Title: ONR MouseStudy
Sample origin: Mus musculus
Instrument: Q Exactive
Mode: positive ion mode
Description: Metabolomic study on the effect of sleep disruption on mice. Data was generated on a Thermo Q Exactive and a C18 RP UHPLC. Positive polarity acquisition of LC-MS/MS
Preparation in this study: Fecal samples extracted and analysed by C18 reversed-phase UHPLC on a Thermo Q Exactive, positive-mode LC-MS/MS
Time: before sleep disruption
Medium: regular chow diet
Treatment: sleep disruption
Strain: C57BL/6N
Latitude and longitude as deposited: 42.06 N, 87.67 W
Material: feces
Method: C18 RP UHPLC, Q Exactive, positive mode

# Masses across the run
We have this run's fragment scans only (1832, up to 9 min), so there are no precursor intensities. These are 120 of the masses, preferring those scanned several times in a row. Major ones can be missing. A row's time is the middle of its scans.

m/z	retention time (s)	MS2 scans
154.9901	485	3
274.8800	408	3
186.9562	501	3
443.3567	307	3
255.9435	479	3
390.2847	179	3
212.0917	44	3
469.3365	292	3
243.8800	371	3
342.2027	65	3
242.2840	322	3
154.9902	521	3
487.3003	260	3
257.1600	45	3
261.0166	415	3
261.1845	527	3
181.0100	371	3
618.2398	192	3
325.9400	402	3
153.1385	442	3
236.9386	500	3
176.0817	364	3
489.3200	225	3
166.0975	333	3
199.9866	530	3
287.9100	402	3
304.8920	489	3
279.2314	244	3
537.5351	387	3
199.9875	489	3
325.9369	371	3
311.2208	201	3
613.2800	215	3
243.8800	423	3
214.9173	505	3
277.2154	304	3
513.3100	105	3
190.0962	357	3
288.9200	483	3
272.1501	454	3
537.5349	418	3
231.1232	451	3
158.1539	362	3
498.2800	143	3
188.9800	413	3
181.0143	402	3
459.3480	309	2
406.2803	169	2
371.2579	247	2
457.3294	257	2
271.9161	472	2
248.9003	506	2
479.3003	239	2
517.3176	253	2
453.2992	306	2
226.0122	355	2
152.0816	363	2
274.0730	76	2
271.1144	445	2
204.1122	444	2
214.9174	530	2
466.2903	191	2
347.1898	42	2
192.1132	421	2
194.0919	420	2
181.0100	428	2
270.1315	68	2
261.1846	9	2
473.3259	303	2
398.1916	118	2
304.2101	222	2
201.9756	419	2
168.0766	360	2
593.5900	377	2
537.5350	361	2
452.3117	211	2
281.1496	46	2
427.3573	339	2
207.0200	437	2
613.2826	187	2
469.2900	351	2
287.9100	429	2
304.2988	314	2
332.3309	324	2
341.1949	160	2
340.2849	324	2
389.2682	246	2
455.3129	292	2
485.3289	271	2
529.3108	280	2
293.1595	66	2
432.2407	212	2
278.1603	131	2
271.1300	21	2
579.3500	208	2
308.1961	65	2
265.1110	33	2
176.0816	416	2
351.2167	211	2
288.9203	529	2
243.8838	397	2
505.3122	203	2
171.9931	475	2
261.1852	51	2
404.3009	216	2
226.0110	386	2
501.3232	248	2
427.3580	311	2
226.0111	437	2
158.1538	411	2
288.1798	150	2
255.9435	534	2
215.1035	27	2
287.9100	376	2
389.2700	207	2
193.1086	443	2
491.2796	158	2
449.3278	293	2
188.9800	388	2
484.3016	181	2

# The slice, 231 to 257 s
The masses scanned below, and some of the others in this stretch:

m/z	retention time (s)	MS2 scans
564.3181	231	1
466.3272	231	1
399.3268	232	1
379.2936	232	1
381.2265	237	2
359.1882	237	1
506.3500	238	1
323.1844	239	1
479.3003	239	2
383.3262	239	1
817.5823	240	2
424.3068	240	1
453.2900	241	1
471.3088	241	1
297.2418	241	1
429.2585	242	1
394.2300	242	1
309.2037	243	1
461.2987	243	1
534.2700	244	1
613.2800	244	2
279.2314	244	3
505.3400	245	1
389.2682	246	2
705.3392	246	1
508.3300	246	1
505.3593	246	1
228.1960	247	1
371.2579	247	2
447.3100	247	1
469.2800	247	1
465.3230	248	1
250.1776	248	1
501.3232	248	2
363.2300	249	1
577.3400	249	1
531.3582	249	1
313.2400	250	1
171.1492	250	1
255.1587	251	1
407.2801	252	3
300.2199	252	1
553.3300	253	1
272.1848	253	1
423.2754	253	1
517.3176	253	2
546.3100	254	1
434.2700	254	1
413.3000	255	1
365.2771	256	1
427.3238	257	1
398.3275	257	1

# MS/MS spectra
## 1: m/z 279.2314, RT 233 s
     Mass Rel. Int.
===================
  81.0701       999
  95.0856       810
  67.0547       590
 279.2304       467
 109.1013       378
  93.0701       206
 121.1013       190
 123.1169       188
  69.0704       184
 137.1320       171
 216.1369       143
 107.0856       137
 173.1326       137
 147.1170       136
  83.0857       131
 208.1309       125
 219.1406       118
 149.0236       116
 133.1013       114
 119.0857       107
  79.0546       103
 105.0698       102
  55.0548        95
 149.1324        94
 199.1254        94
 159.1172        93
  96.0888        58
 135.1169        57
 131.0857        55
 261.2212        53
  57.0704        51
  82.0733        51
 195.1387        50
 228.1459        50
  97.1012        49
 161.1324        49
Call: The ion is C18H31O2+. Likely class: Fatty Acyls.
Fragment ions:
279.2304 = precursor
261.2212 = C18H29O+ (H2O lost)
195.1387 = C12H19O2+ (C6H12 lost)
161.1324 = C12H17+
149.1324 = C11H17+
147.1170 = C11H15+
137.1320 = C10H17+
135.1169 = C10H15+
133.1013 = C10H13+
131.0857 = C10H11+
123.1169 = C9H15+
119.0857 = C9H11+
109.1013 = C8H13+
107.0856 = C8H11+
105.0698 = C8H9+
97.1012 = C7H13+
95.0856 = C7H11+
93.0701 = C7H9+
83.0857 = C6H11+
81.0701 = C6H9+
79.0546 = C6H7+
69.0704 = C5H9+
67.0547 = C5H7+
57.0704 = C4H9+
55.0548 = C4H7+

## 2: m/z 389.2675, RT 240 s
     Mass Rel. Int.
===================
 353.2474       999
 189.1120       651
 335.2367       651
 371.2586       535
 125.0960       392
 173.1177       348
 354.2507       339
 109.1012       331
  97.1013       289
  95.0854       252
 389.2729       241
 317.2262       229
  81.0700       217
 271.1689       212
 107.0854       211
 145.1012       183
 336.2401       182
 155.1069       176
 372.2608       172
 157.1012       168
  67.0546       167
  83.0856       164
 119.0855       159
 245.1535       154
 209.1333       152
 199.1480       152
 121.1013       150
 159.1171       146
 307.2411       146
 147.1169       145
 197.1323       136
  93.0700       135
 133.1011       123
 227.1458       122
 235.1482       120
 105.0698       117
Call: The ion is C24H37O4+.
Fragment ions:
389.2729 = precursor
371.2586 = C24H35O3+ (H2O lost)
353.2474 = C24H33O2+ (2 H2O lost)
335.2367 = C24H31O+ (3 H2O lost)
317.2262 = C24H29+
307.2411 = C23H31+
271.1689 = C18H23O2+
245.1535 = C16H21O2+
209.1333 = C16H17+
199.1480 = C15H19+
197.1323 = C15H17+
189.1120 = C9H17O4+
173.1177 = C9H17O3+
159.1171 = C12H15+
157.1012 = C12H13+
155.1069 = C9H15O2+
147.1169 = C11H15+
145.1012 = C11H13+
133.1011 = C10H13+
125.0960 = C8H13O+
119.0855 = C9H11+
109.1012 = C8H13+
107.0854 = C8H11+
105.0698 = C8H9+
97.1013 = C7H13+
95.0854 = C7H11+
93.0700 = C7H9+
83.0856 = C6H11+
81.0700 = C6H9+
67.0546 = C5H7+

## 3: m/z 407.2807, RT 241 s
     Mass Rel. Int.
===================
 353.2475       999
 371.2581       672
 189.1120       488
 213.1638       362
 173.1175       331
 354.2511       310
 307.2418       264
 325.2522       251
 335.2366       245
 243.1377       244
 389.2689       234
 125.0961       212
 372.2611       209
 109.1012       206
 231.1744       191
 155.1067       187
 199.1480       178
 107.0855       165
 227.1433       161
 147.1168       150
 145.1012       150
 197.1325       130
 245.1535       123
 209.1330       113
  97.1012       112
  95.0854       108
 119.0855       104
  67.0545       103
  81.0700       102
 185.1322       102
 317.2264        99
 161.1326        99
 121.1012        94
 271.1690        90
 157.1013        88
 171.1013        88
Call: Tentative: 3-alpha-7-beta-12-keto (C24H38O5, [M+H]+), CC(CCC(=O)O)C1CCC2C3C(O)CC4CC(O)CCC4(C)C3CC(=O)C12C, or a close isomer.
Fragment ions:
389.2689 = C24H37O4+ (H2O lost)
371.2581 = C24H35O3+ (2 H2O lost)
353.2475 = C24H33O2+ (3 H2O lost)
335.2366 = C24H31O+
325.2522 = C23H33O+
317.2264 = C24H29+
307.2418 = C23H31+
245.1535 = C16H21O2+
231.1744 = C16H23O+
213.1638 = C16H21+
209.1330 = C16H17+
199.1480 = C15H19+
197.1325 = C15H17+
185.1322 = C14H17+
161.1326 = C12H17+
157.1013 = C12H13+
147.1168 = C11H15+
145.1012 = C11H13+
119.0855 = C9H11+
107.0855 = C8H11+

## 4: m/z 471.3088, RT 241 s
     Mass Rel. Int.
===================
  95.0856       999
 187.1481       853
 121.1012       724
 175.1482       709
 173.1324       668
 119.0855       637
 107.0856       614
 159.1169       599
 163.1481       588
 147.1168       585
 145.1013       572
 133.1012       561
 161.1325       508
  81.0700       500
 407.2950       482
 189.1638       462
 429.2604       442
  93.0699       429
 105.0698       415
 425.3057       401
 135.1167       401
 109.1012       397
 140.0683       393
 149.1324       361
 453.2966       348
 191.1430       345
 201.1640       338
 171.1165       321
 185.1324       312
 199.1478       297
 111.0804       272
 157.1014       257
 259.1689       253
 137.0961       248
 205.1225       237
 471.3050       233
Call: C29H43O5+; most likely C29H42O5 as [M+H]+. No structure assigned.
Fragment ions:
471.3050 = precursor
425.3057 = C28H41O3+ (CH2O2 lost)
407.2950 = C28H39O2+ (CH2O2 + H2O lost)
259.1689 = C17H23O2+
205.1225 = C13H17O2+
201.1640 = C15H21+
199.1478 = C15H19+
191.1430 = C13H19O+
189.1638 = C14H21+
187.1481 = C14H19+
185.1324 = C14H17+
175.1482 = C13H19+
173.1324 = C13H17+
171.1165 = C13H15+
163.1481 = C12H19+
161.1325 = C12H17+
159.1169 = C12H15+
157.1014 = C12H13+
149.1324 = C11H17+
147.1168 = C11H15+
145.1013 = C11H13+
137.0961 = C9H13O+
135.1167 = C10H15+
133.1012 = C10H13+
119.0855 = C9H11+
111.0804 = C7H11O+
109.1012 = C8H13+
107.0856 = C8H11+
105.0698 = C8H9+
95.0856 = C7H11+
93.0699 = C7H9+
81.0700 = C6H9+

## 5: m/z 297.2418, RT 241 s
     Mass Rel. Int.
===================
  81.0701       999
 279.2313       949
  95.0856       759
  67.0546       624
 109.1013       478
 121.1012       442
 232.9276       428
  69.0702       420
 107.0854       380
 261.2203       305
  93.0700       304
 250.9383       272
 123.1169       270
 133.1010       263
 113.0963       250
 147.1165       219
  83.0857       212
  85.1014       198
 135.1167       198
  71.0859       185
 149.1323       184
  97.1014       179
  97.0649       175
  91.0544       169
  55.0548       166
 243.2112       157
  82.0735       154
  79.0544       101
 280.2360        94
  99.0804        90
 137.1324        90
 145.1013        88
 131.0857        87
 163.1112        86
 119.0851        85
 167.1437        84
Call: The ion is C18H33O3+.
Fragment ions:
279.2313 = C18H31O2+ (H2O lost)
261.2203 = C18H29O+ (2 H2O lost)
243.2112 = C18H27+ (3 H2O lost)
167.1437 = C11H19O+
163.1112 = C11H15O+
149.1323 = C11H17+
147.1165 = C11H15+
145.1013 = C11H13+
137.1324 = C10H17+
135.1167 = C10H15+
133.1010 = C10H13+
131.0857 = C10H11+
123.1169 = C9H15+
119.0851 = C9H11+
113.0963 = C7H13O+
109.1013 = C8H13+
107.0854 = C8H11+
99.0804 = C6H11O+
97.1014 = C7H13+
97.0649 = C6H9O+
95.0856 = C7H11+
93.0700 = C7H9+
91.0544 = C7H7+
85.1014 = C6H13+
83.0857 = C6H11+
81.0701 = C6H9+
79.0544 = C6H7+
71.0859 = C5H11+
69.0702 = C5H9+
67.0546 = C5H7+
55.0548 = C4H7+

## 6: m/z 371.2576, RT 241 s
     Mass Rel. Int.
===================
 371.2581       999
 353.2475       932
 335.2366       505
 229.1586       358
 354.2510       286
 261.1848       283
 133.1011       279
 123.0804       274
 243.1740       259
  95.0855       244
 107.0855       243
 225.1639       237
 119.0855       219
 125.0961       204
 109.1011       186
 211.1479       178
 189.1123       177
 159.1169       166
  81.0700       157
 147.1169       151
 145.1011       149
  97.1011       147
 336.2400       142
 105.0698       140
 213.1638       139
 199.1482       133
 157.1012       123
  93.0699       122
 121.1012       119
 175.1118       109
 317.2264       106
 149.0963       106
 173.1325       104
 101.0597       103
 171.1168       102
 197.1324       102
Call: Comes out with scan 3, and together they fit one molecule, C24H38O5, as [M+H]+ there and [M+H-2H2O]+ here. That would make the ion C24H35O3+.
Fragment ions:
371.2581 = precursor
353.2475 = C24H33O2+ (H2O lost)
335.2366 = C24H31O+ (2 H2O lost)
317.2264 = C24H29+ (3 H2O lost)
261.1848 = C17H25O2+
243.1740 = C17H23O+
229.1586 = C16H21O+
225.1639 = C17H21+
213.1638 = C16H21+
211.1479 = C16H19+
199.1482 = C15H19+
197.1324 = C15H17+
175.1118 = C12H15O+
173.1325 = C13H17+
171.1168 = C13H15+
159.1169 = C12H15+
157.1012 = C12H13+
149.0963 = C10H13O+
147.1169 = C11H15+
145.1011 = C11H13+
133.1011 = C10H13+
125.0961 = C8H13O+
123.0804 = C8H11O+
119.0855 = C9H11+
109.1011 = C8H13+
107.0855 = C8H11+
105.0698 = C8H9+
101.0597 = C5H9O2+
97.1011 = C7H13+
95.0855 = C7H11+
93.0699 = C7H9+
81.0700 = C6H9+

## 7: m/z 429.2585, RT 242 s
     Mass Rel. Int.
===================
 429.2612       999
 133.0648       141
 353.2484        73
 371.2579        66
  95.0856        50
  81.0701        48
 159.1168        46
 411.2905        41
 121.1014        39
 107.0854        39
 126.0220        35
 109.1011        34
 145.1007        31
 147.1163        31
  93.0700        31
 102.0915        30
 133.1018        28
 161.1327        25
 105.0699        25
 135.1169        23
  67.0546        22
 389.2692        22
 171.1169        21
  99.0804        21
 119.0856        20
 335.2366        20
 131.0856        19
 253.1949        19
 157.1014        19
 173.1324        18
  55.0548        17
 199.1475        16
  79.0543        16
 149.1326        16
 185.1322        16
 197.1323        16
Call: Low-mass fragments fit 173.1324 C13H17+, 171.1169 C13H15+, 161.1327 C12H17+, 159.1168 C12H15+, 157.1014 C12H13+, 149.1326 C11H17+, 147.1163 C11H15+, 145.1007 C11H13+, 135.1169 C10H15+, 133.1018 C10H13+, 131.0856 C10H11+, 119.0856 C9H11+, 109.1011 C8H13+, 107.0854 C8H11+, 105.0699 C8H9+, 95.0856 C7H11+, 93.0700 C7H9+, 81.0701 C6H9+, 79.0543 C6H7+, 67.0546 C5H7+, 55.0548 C4H7+.

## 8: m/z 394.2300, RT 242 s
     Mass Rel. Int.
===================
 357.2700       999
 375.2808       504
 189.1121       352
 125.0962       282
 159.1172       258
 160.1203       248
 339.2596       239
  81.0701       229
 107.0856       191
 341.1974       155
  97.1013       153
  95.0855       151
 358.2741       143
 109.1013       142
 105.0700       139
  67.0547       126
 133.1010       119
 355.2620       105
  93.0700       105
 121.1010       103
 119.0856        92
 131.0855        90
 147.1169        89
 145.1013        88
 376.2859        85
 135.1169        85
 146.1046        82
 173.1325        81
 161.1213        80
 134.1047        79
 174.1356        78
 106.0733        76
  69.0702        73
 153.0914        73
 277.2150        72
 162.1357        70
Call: Low-mass fragments fit 173.1325 C13H17+, 159.1172 C12H15+, 147.1169 C11H15+, 145.1013 C11H13+, 135.1169 C10H15+, 133.1010 C10H13+, 131.0855 C10H11+, 119.0856 C9H11+, 109.1013 C8H13+, 107.0856 C8H11+, 105.0700 C8H9+, 97.1013 C7H13+, 95.0855 C7H11+, 93.0700 C7H9+, 81.0701 C6H9+, 69.0702 C5H9+, 67.0547 C5H7+.

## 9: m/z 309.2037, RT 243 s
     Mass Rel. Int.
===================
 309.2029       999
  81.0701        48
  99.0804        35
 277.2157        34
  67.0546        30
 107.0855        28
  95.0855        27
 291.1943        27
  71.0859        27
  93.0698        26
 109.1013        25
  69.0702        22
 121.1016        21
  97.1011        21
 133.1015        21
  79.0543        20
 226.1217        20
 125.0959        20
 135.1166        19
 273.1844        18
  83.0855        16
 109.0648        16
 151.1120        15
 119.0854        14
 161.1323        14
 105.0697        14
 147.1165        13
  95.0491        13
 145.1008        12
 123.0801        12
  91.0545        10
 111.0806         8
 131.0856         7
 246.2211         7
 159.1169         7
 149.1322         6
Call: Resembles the [M+H]+ spectrum of FA 18:3;O (m/z 295.2268); the precursor differs by +O -H2. Likely C18H28O4, observed as [M+H]+. Reads as CH2 oxidized to a carbonyl. Treat the relationship as a lead only.
Fragment ions:
309.2029 = precursor
291.1943 = C18H27O3+ (H2O lost)
161.1323 = C12H17+
159.1169 = C12H15+
151.1120 = C10H15O+
149.1322 = C11H17+
147.1165 = C11H15+
145.1008 = C11H13+
135.1166 = C10H15+
133.1015 = C10H13+
131.0856 = C10H11+
125.0959 = C8H13O+
123.0801 = C8H11O+
119.0854 = C9H11+
111.0806 = C7H11O+
109.1013 = C8H13+
109.0648 = C7H9O+
107.0855 = C8H11+
105.0697 = C8H9+
99.0804 = C6H11O+
97.1011 = C7H13+
95.0855 = C7H11+
95.0491 = C6H7O+
93.0698 = C7H9+
91.0545 = C7H7+
83.0855 = C6H11+
81.0701 = C6H9+
79.0543 = C6H7+
71.0859 = C5H11+
69.0702 = C5H9+
67.0546 = C5H7+

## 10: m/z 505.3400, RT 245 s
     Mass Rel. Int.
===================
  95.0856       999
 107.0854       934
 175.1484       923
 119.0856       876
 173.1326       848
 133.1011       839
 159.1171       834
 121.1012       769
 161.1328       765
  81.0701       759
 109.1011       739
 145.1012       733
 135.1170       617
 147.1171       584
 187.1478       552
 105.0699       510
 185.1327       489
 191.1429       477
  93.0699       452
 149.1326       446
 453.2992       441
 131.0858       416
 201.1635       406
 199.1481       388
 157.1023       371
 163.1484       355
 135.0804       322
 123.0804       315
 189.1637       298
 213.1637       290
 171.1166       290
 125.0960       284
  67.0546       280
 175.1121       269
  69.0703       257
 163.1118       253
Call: Ranked ion formulas (unconfirmed): C30H44F3N2O+ 0.88. If right, neutral C30H43F3N2O, [M+H]+. Assuming C30H44F3N2O+: fragment formulas: 201.1635 C15H21+, 191.1429 C13H19O+, 187.1478 C14H19+, 175.1121 C12H15O+, 171.1166 C13H15+, 163.1118 C11H15O+, 145.1012 C11H13+, 135.0804 C9H11O+, 133.1011 C10H13+, 125.0960 C8H13O+, 123.0804 C8H11O+, 119.0856 C9H11+, 109.1011 C8H13+, 107.0854 C8H11+, 105.0699 C8H9+, 95.0856 C7H11+, 81.0701 C6H9+, 69.0703 C5H9+, 67.0546 C5H7+.

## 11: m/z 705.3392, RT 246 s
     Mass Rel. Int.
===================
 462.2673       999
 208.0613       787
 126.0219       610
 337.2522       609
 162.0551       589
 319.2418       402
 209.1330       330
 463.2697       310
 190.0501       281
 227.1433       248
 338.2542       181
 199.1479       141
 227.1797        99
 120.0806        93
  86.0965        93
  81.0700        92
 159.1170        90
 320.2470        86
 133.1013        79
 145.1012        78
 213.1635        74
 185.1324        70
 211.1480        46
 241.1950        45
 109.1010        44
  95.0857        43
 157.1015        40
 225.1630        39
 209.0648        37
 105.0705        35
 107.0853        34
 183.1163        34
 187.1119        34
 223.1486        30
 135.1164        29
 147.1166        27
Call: Low-mass fragments fit 159.1170 C12H15+, 145.1012 C11H13+, 133.1013 C10H13+, 120.0806 C8H10N+, 86.0965 C5H12N+, 81.0700 C6H9+.

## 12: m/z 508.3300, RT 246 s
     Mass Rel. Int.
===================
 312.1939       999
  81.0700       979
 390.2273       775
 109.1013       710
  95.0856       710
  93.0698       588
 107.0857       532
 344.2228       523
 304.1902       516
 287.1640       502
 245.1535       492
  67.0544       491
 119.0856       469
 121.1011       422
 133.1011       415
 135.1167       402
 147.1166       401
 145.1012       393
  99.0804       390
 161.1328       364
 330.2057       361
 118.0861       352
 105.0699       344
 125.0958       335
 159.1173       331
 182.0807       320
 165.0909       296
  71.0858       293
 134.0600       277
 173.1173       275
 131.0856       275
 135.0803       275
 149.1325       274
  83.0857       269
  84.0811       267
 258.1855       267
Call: Best ion formula, uncertain: C28H46NO7+. This scan alone may not settle the call.
Fragment ions:
390.2273 = C22H32NO5+
344.2228 = C21H30NO3+
330.2057 = C20H28NO3+
312.1939 = C17H28O5+•
304.1902 = C18H26NO3+
287.1640 = C18H23O3+
258.1855 = C17H24NO+
245.1535 = C16H21O2+
182.0807 = C9H12NO3+
173.1173 = C9H17O3+
165.0909 = C10H13O2+
161.1328 = C12H17+
159.1173 = C12H15+
149.1325 = C11H17+
147.1166 = C11H15+
145.1012 = C11H13+
135.1167 = C10H15+
135.0803 = C9H11O+
134.0600 = C8H8NO+
133.1011 = C10H13+
131.0856 = C10H11+
125.0958 = C8H13O+
119.0856 = C9H11+
118.0861 = C5H12NO2+
109.1013 = C8H13+
107.0857 = C8H11+
105.0699 = C8H9+
99.0804 = C6H11O+
95.0856 = C7H11+
93.0698 = C7H9+
84.0811 = C5H10N+
83.0857 = C6H11+
81.0700 = C6H9+
71.0858 = C5H11+
67.0544 = C5H7+

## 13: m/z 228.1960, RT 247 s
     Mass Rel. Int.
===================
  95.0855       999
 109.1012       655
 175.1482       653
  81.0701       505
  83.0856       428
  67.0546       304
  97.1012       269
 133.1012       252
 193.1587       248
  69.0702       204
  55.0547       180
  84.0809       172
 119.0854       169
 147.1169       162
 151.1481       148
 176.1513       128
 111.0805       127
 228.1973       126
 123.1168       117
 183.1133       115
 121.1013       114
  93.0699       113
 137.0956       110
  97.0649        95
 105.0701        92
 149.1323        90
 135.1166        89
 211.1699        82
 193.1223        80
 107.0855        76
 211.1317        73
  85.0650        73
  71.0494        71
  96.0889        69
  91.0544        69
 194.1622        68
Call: The ion is C13H26NO2+.
Fragment ions:
228.1973 = precursor
211.1699 = C13H23O2+ (NH3 lost)
193.1587 = C13H21O+ (H2O + NH3 lost)
175.1482 = C13H19+ (2 H2O + NH3 lost)
151.1481 = C11H19+ (C2H7NO2 lost)
149.1323 = C11H17+
147.1169 = C11H15+
135.1166 = C10H15+
133.1012 = C10H13+
123.1168 = C9H15+
119.0854 = C9H11+
111.0805 = C7H11O+
109.1012 = C8H13+
107.0855 = C8H11+
105.0701 = C8H9+
97.1012 = C7H13+
97.0649 = C6H9O+
95.0855 = C7H11+
93.0699 = C7H9+
91.0544 = C7H7+
85.0650 = C5H9O+
84.0809 = C5H10N+
83.0856 = C6H11+
81.0701 = C6H9+
71.0494 = C4H7O+
69.0702 = C5H9+
67.0546 = C5H7+
55.0547 = C4H7+

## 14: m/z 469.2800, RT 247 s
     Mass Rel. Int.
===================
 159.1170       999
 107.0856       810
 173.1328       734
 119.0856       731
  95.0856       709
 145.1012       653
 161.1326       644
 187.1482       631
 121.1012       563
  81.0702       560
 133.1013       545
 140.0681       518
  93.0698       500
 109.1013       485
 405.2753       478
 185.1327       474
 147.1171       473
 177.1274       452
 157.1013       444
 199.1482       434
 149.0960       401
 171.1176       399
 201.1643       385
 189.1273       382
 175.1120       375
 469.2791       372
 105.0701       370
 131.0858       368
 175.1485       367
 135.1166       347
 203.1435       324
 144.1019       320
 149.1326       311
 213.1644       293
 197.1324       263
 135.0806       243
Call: Low-mass fragments fit 173.1328 C13H17+, 171.1176 C13H15+, 161.1326 C12H17+, 159.1170 C12H15+, 157.1013 C12H13+, 149.1326 C11H17+, 147.1171 C11H15+, 145.1012 C11H13+, 135.1166 C10H15+, 133.1013 C10H13+, 131.0858 C10H11+, 119.0856 C9H11+, 109.1013 C8H13+, 107.0856 C8H11+, 105.0701 C8H9+, 95.0856 C7H11+, 93.0698 C7H9+, 81.0702 C6H9+.

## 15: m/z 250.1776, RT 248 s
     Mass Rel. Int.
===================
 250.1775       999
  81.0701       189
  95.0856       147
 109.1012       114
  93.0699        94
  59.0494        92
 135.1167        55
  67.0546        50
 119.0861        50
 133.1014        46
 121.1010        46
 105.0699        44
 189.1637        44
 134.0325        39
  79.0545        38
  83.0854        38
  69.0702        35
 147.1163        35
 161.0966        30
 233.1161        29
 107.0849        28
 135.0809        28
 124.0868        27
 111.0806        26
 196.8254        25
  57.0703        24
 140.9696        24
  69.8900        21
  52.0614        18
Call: Tentatively 13-aminotridec-8-enoic acid, NCCCCC=CCCCCCCC(=O)O or a related isomer (C13H25NO2, [M+Na]+). Another ion of the same compound would help confirm this.
Fragment ions:
250.1775 = precursor
147.1163 = C11H15+
135.1167 = C10H15+
135.0809 = C9H11O+
133.1014 = C10H13+
119.0861 = C9H11+
111.0806 = C7H11O+
109.1012 = C8H13+
107.0849 = C8H11+
105.0699 = C8H9+
95.0856 = C7H11+
93.0699 = C7H9+
83.0854 = C6H11+
81.0701 = C6H9+
79.0545 = C6H7+
69.0702 = C5H9+
67.0546 = C5H7+
59.0494 = C3H7O+
57.0703 = C4H9+

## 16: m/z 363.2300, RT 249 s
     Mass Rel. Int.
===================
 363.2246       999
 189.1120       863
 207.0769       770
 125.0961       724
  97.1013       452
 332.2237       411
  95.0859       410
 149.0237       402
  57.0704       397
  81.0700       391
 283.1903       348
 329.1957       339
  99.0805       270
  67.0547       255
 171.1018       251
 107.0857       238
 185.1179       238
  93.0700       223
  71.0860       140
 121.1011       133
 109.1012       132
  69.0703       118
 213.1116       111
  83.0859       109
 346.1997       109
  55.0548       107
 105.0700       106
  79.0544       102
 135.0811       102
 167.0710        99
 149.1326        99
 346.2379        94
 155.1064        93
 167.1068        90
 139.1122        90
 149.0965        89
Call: Low-mass fragments fit 149.1326 C11H17+, 149.0965 C10H13O+, 139.1122 C9H15O+, 135.0811 C9H11O+, 109.1012 C8H13+, 107.0857 C8H11+, 105.0700 C8H9+, 97.1013 C7H13+, 95.0859 C7H11+, 93.0700 C7H9+, 83.0859 C6H11+, 81.0700 C6H9+, 79.0544 C6H7+, 71.0860 C5H11+, 69.0703 C5H9+, 67.0547 C5H7+, 57.0704 C4H9+, 55.0548 C4H7+.

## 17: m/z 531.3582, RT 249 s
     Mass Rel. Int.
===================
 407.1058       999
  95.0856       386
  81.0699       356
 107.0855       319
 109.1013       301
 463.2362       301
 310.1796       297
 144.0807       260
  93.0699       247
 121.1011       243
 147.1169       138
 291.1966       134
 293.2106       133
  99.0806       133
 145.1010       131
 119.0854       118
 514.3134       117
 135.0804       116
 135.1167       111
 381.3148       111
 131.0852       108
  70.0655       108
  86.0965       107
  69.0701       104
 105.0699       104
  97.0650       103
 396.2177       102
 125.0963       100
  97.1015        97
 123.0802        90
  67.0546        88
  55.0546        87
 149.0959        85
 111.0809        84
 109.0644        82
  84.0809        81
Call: Low-mass fragments fit 147.1169 C11H15+, 145.1010 C11H13+, 144.0807 C10H10N+, 135.1167 C10H15+, 131.0852 C10H11+, 119.0854 C9H11+, 111.0809 C7H11O+, 109.1013 C8H13+, 107.0855 C8H11+, 105.0699 C8H9+, 97.1015 C7H13+, 95.0856 C7H11+, 93.0699 C7H9+, 86.0965 C5H12N+, 84.0809 C5H10N+, 81.0699 C6H9+, 70.0655 C4H8N+, 69.0701 C5H9+, 67.0546 C5H7+, 55.0546 C4H7+.

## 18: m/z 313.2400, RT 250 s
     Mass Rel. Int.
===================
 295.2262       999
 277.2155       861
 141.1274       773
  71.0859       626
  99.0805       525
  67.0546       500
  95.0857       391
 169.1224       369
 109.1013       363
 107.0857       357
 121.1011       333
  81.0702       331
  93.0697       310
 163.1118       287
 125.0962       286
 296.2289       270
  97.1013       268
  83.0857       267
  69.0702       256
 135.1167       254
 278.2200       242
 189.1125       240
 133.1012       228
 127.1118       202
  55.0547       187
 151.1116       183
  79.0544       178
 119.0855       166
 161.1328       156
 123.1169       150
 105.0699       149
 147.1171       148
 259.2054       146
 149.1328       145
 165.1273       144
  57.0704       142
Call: Low-mass fragments fit 149.1328 C11H17+, 135.1167 C10H15+, 123.1169 C9H15+, 109.1013 C8H13+, 107.0857 C8H11+, 105.0699 C8H9+, 97.1013 C7H13+, 95.0857 C7H11+, 93.0697 C7H9+, 83.0857 C6H11+, 81.0702 C6H9+, 79.0544 C6H7+, 71.0859 C5H11+, 69.0702 C5H9+, 67.0546 C5H7+, 57.0704 C4H9+, 55.0547 C4H7+.

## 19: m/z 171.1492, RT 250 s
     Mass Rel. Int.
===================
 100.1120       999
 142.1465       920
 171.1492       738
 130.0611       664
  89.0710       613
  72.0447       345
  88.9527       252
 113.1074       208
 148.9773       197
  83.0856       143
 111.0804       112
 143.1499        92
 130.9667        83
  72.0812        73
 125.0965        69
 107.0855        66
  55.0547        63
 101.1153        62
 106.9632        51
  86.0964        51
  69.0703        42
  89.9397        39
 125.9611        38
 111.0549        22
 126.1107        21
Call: C9H19N2O+; most likely C9H18N2O as [M+H]+. No structure assigned.
Fragment ions:
171.1492 = precursor
125.0965 = C8H13O+ (CH6N2 lost)
113.1074 = C6H13N2+ (C3H6O lost)
111.0804 = C7H11O+ (C2H8N2 lost)
107.0855 = C8H11+
100.1120 = C6H14N+ (C3H5NO lost)
89.0710 = C3H9N2O+ (C6H10 lost)
86.0964 = C5H12N+ (C4H7NO lost)
83.0856 = C6H11+ (C3H8N2O lost)
72.0812 = C4H10N+ (C5H9NO lost)
72.0447 = C3H6NO+ (C6H13N lost)
69.0703 = C5H9+
55.0547 = C4H7+

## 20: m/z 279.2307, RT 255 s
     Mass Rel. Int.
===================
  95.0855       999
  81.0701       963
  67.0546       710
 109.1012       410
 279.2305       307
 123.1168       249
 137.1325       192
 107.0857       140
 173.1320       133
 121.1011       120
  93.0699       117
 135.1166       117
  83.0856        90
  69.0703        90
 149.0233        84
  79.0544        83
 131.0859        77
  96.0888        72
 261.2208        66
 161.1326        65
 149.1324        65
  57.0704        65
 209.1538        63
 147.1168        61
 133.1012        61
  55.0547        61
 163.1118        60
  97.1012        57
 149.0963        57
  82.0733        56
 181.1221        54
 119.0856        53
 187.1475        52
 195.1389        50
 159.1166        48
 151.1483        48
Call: The ion is C18H31O2+. Likely class: Fatty Acyls.
Fragment ions:
279.2305 = precursor
261.2208 = C18H29O+ (H2O lost)
209.1538 = C13H21O2+ (C5H10 lost)
195.1389 = C12H19O2+ (C6H12 lost)
181.1221 = C11H17O2+ (C7H14 lost)
163.1118 = C11H15O+
161.1326 = C12H17+
151.1483 = C11H19+
149.1324 = C11H17+
149.0963 = C10H13O+
147.1168 = C11H15+
137.1325 = C10H17+
135.1166 = C10H15+
133.1012 = C10H13+
131.0859 = C10H11+
123.1168 = C9H15+
119.0856 = C9H11+
109.1012 = C8H13+
107.0857 = C8H11+
97.1012 = C7H13+
95.0855 = C7H11+
93.0699 = C7H9+
83.0856 = C6H11+
81.0701 = C6H9+
79.0544 = C6H7+
69.0703 = C5H9+
67.0546 = C5H7+
57.0704 = C4H9+
55.0547 = C4H7+

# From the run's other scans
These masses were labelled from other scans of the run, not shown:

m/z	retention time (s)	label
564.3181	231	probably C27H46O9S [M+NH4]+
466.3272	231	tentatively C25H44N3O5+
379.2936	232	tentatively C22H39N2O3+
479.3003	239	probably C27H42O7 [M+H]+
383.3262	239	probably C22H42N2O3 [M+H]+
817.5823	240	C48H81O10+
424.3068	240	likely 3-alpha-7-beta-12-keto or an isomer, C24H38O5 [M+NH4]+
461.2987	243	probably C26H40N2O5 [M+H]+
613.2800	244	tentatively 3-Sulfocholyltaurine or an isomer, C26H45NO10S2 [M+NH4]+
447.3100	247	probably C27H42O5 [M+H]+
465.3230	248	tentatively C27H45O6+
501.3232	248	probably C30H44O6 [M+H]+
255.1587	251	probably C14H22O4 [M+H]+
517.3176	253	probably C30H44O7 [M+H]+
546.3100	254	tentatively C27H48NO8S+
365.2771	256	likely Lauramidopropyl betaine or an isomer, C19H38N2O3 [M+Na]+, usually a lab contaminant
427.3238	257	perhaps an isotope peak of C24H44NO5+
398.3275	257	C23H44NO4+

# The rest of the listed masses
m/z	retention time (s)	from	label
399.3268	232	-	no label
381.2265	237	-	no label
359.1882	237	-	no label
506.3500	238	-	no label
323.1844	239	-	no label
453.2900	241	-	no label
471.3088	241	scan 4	probably C29H42O5 [M+H]+
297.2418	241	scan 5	C18H33O3+
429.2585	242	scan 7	no label
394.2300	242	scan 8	no label
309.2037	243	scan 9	probably C18H28O4 [M+H]+
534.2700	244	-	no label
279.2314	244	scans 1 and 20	C18H31O2+
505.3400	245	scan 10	no label
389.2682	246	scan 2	C24H37O4+
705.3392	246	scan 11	no label
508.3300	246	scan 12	tentatively C28H46NO7+
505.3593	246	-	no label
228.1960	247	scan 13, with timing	probably [M+H]+ of the molecule that gives 250.1776 (tentatively 13-aminotridec-8-enoic acid or an isomer)
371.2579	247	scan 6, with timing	probably [M+H-2H2O]+ of the molecule that gives 407.2801 (tentatively 3-alpha-7-beta-12-keto or an isomer)
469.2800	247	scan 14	no label
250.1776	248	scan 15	tentatively 13-aminotridec-8-enoic acid or an isomer, C13H25NO2 [M+Na]+
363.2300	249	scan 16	no label
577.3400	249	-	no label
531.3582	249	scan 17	no label
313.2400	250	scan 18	no label
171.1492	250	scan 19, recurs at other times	probably C9H18N2O [M+H]+ (perhaps background, or a peak's tail)
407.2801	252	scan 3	tentatively 3-alpha-7-beta-12-keto or an isomer, C24H38O5 [M+H]+
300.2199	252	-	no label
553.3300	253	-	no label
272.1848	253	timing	probably [M+NH4]+ of the molecule that gives 255.1587 (C14H22O4)
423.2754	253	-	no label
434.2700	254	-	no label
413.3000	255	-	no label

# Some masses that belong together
- At 248 s, 2 masses probably come from one molecule, tentatively 13-aminotridec-8-enoic acid or an isomer (C13H25NO2): 250.1776 [M+Na]+ and 228.1960 [M+H]+.
- At 251 s, 2 masses probably come from one molecule, C14H22O4: 255.1587 [M+H]+ and 272.1848 [M+NH4]+.
- At 252 s, 2 masses probably come from one molecule, tentatively 3-alpha-7-beta-12-keto or an isomer (C24H38O5): 407.2801 [M+H]+ and 371.2579 [M+H-2H2O]+.